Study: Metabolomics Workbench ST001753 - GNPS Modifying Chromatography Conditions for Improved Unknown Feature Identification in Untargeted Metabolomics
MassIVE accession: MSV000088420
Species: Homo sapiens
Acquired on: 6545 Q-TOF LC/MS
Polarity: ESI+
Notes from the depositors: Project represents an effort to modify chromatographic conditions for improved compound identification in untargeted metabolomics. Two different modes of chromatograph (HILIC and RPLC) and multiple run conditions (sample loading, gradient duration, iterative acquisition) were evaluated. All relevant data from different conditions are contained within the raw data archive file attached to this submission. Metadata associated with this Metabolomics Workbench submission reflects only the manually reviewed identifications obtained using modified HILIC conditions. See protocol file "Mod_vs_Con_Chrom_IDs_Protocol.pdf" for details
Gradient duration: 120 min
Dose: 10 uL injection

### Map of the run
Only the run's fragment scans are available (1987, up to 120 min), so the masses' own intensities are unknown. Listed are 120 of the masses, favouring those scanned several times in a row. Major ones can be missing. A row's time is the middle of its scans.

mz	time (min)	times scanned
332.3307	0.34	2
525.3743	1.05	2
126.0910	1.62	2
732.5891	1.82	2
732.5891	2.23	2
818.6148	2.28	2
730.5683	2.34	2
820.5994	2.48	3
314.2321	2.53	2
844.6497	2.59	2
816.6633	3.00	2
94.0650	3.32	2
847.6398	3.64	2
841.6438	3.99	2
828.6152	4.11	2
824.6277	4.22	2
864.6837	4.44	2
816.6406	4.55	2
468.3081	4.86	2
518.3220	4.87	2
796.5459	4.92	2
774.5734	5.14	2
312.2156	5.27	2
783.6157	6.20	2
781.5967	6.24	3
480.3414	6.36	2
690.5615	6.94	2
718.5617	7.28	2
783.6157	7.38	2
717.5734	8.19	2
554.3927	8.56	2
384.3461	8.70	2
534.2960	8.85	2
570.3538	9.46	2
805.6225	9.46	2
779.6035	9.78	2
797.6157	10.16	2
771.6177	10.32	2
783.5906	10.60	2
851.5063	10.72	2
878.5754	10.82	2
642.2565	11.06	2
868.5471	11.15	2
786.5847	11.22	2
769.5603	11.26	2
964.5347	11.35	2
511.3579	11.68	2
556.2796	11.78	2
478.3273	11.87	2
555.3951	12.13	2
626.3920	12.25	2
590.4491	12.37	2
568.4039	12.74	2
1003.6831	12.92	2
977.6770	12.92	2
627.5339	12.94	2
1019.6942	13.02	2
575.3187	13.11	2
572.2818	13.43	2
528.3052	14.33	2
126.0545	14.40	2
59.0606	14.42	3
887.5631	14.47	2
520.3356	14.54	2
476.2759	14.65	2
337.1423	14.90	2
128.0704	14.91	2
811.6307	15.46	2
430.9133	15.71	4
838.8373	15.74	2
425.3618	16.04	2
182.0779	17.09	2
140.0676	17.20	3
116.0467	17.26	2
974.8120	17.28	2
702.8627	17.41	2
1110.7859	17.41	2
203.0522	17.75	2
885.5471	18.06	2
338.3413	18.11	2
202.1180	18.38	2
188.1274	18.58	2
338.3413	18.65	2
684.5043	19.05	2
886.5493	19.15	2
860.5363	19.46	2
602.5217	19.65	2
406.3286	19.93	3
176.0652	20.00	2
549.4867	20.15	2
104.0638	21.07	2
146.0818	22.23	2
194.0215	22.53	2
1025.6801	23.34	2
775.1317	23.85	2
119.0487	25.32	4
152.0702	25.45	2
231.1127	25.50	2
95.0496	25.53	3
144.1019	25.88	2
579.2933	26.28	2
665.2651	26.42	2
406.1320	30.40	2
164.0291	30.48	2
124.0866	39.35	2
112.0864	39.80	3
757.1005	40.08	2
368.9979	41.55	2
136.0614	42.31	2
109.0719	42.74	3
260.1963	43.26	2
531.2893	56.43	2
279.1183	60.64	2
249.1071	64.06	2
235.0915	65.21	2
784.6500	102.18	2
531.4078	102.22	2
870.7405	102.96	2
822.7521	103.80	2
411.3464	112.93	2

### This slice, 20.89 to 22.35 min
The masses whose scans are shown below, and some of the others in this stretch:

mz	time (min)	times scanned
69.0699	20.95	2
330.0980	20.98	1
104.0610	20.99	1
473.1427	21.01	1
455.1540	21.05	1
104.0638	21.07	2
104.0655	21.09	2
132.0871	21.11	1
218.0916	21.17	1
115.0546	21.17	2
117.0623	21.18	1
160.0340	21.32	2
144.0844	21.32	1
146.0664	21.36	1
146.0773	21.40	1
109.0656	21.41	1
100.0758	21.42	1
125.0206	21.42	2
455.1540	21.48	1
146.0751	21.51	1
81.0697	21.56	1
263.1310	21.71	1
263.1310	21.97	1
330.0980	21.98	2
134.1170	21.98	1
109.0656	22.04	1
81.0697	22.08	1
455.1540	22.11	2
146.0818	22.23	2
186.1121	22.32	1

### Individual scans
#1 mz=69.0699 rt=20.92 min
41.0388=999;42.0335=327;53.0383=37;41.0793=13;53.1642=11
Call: Ion formula probably C5H9+. Confidence 0.88.
Peak formulas, by exact mass:
  m/z 41.0388 C3H5+ (C2H4 lost)
Ranked candidates for C5H10O [M+H-H2O]+:
  2-methyl-3-buten-2-ol, C=CC(C)(C)O (0.21)
  PRENOL, CC(C)=CCO (0.04)
  something else (0.75)

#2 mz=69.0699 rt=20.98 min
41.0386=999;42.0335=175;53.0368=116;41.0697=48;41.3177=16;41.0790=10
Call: Ion formula probably C5H9+. This scan alone may not settle the call. Confidence 0.86.
Peak formulas, by exact mass:
  m/z 41.0386 C3H5+ (C2H4 lost)
Ranked candidates for C5H10O [M+H-H2O]+:
  2-methyl-3-buten-2-ol, C=CC(C)(C)O (0.17)
  PRENOL, CC(C)=CCO (0.03)
  something else (0.80)

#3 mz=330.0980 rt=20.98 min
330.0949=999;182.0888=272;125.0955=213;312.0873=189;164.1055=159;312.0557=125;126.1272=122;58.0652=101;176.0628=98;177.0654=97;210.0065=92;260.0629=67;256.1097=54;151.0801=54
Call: Precursor loses H2O to 312.0873. By mass alone: 126.1272 C8H16N+, 58.0652 C3H8N+. No formula scored well. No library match.

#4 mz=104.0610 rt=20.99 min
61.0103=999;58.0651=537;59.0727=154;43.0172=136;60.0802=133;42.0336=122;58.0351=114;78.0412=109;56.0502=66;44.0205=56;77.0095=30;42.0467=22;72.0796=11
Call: No formula scored well. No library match.

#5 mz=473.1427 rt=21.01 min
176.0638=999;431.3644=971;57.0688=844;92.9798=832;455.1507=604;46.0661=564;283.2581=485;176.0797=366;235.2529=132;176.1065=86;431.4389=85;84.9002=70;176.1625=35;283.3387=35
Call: By mass alone: 57.0688 C4H9+, 46.0661 C2H8N+. No formula scored well. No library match.

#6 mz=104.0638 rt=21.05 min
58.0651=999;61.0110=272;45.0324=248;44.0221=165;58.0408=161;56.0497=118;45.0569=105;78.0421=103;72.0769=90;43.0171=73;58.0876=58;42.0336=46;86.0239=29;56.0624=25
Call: No formula scored well. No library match.

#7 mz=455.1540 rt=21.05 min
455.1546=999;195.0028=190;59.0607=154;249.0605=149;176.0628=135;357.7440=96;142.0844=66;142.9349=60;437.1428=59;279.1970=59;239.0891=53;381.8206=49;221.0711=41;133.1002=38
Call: Precursor loses H2O to 437.1428. By mass alone: 59.0607 C2H7N2+. Formula candidates: C22H23N4O7+, score 0.25; C25H28ClN2O2S+, score 0.23. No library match.

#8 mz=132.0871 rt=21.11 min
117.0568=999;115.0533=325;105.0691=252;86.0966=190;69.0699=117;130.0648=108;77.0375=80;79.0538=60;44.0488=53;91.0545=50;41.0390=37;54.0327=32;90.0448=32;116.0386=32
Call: No formula scored well. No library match.

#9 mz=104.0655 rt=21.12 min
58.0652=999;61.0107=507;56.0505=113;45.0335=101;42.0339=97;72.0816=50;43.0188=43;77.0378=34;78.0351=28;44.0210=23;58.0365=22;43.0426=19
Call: No formula scored well. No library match.

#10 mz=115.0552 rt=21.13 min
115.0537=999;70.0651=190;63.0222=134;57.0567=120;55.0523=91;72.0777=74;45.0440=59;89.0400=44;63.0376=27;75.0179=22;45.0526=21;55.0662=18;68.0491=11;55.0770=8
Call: By mass alone: 63.0222 C5H3+. No formula scored well. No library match.

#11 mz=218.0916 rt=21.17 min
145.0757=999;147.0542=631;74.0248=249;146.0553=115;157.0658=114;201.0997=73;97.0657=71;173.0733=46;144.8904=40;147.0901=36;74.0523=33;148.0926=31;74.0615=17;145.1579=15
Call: Likely formula C11H11N3O2 ([M+H]+, ion C11H12N3O2+). Confidence 0.82.
Peak formulas, by exact mass:
  m/z 97.0657 C6H9O+
  m/z 145.0757 C9H9N2+ (C2H3NO2 lost)
  m/z 147.0542 C8H7N2O+ (C3H5NO lost)

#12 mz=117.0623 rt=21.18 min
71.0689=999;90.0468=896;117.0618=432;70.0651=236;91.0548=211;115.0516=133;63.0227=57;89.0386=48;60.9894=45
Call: By mass alone: 70.0651 C4H8N+. No formula scored well. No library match.

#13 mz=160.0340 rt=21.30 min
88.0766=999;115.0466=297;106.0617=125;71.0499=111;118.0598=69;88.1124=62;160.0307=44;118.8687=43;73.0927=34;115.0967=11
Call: No formula scored well. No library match.

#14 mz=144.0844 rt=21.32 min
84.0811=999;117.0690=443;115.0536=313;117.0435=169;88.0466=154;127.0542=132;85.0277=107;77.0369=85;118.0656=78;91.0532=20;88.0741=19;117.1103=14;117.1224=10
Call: By mass alone: 84.0811 C5H10N+. No formula scored well. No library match.

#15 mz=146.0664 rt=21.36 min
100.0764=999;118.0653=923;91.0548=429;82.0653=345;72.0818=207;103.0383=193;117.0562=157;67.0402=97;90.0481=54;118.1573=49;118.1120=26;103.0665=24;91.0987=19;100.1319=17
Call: By mass alone: 103.0383 C4H7O3+, 72.0818 C4H10N+. No formula scored well. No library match.

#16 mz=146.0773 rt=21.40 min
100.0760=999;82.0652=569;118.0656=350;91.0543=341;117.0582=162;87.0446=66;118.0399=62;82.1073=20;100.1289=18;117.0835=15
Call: No formula scored well. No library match.

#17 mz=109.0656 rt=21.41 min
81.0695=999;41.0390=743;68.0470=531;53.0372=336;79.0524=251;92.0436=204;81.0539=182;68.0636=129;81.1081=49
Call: By mass alone: 81.0695 C6H9+, 41.0390 C3H5+. No formula scored well. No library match.

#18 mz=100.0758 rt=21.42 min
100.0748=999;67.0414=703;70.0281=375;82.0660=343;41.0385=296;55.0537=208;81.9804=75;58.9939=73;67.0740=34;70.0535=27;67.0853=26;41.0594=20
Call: The ion is C5H10NO+. Confidence 0.98.
Peak formulas, by exact mass:
  m/z 41.0385 C3H5+ (C2H5NO lost)
  m/z 55.0537 C4H7+ (CH3NO lost)
  m/z 70.0281 C3H4NO+ (C2H6 lost)
  m/z 82.0660 C5H8N+ (H2O lost)
  m/z 100.0748 C5H10NO+ precursor

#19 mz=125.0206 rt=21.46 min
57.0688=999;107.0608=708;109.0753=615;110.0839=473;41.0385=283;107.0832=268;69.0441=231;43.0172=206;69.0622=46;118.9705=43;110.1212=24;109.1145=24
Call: Ion formula probably C4H6NaO3+. Another ion of the same compound would help confirm this. Much of the strong signal is not assigned to this ion.

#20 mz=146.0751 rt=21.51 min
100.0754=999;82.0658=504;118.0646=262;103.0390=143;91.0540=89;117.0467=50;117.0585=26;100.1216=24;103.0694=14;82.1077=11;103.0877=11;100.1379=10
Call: By mass alone: 82.0658 C5H8N+. No formula scored well. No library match.

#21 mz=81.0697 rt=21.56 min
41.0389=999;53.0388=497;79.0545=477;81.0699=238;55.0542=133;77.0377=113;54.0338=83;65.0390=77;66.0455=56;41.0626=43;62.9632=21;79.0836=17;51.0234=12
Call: Ion formula probably C6H9+. Confidence 0.73.
Peak formulas, by exact mass:
  m/z 41.0389 C3H5+ (C3H4 lost)
  m/z 53.0388 C4H5+ (C2H4 lost)
  m/z 55.0542 C4H7+ (C2H2 lost)
  m/z 65.0390 C5H5+ (CH4 lost)
  m/z 81.0699 C6H9+ precursor

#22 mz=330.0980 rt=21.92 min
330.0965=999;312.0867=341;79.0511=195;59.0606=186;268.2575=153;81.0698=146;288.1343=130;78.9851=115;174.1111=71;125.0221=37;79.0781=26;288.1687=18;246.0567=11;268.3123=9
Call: By mass alone: 81.0698 C6H9+, 59.0606 C2H7N2+. Formula candidates: C18H12N5O2+, score 0.26. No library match.

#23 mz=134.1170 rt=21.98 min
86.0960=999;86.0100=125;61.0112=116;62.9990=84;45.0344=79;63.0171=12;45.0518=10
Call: Likely formula C6H15NO2 ([M+H]+, ion C6H16NO2+). Confidence 0.91.
Peak formulas, by exact mass:
  m/z 45.0344 C2H5O+ (C4H11NO lost)
  m/z 86.0960 C5H12N+ (CH4O2 lost)

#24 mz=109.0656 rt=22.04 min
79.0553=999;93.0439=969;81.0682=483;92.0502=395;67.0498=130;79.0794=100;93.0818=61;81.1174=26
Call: Precursor loses CH2O to 79.0553. No formula scored well. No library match.

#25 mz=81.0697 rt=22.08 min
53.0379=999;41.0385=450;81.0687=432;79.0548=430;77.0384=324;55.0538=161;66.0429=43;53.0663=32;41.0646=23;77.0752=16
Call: Ion formula probably C6H9+. Confidence 0.73.
Peak formulas, by exact mass:
  m/z 41.0385 C3H5+ (C3H4 lost)
  m/z 53.0379 C4H5+ (C2H4 lost)
  m/z 55.0538 C4H7+ (C2H2 lost)

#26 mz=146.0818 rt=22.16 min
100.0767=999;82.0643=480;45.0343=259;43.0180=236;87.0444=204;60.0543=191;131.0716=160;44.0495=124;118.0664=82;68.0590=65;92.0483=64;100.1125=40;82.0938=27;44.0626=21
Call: Likely formula C6H11NO3 ([M+H]+, ion C6H12NO3+). Confidence 0.94. Likely class: Carboxylic acids and derivatives.
Peak formulas, by exact mass:
  m/z 43.0180 C2H3O+
  m/z 44.0495 C2H6N+
  m/z 45.0343 C2H5O+
  m/z 82.0643 C5H8N+ (CH2O2 + H2O lost)
  m/z 87.0444 C4H7O2+ (C2H5NO lost)
  m/z 100.0767 C5H10NO+ (CH2O2 lost)
Ranked candidates for C6H11NO3 [M+H]+:
  CN1CC(O)CC1C(=O)O (0.12)
  O=C(O)C1CCC(O)CN1 (0.12)
  something else (0.76)

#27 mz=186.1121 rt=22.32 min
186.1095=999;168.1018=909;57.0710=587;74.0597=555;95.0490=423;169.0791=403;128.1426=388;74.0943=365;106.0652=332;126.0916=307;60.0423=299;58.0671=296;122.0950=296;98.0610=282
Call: Precursor loses H2O to 168.1018, C2H4O2 to 126.0916, C3H9NO2 to 95.0490, C5H7NO3 to 57.0710. By mass alone: 126.0916 C7H12NO+, 98.0610 C5H8NO+, 74.0597 C3H8NO+. No formula scored well. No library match.

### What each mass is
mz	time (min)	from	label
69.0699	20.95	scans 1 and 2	tentatively C5H9+
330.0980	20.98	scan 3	unknown
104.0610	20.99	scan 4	unknown
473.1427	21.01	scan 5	unknown
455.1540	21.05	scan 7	unknown
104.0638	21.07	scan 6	unknown
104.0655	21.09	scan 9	unknown
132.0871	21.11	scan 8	unknown
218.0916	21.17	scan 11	probably C11H11N3O2 [M+H]+
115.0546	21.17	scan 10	unknown
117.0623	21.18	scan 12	unknown
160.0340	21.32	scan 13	unknown
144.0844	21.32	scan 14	unknown
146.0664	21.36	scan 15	unknown
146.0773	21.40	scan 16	unknown
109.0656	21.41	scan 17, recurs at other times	unknown (perhaps background, or a peak's tail)
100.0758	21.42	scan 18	C5H10NO+
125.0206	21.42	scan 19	tentatively C4H6NaO3+ (the spectrum may be mixed)
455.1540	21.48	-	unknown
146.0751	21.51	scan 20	unknown
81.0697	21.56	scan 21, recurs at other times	tentatively C6H9+ (perhaps background, or a peak's tail)
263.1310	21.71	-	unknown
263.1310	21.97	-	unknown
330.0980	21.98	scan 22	unknown
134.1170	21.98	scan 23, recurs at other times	probably C6H15NO2 [M+H]+ (perhaps background, or a peak's tail)
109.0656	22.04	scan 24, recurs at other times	unknown (perhaps background, or a peak's tail)
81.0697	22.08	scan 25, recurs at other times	tentatively C6H9+ (perhaps background, or a peak's tail)
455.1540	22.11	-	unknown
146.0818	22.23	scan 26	probably C6H11NO3 [M+H]+
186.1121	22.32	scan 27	unknown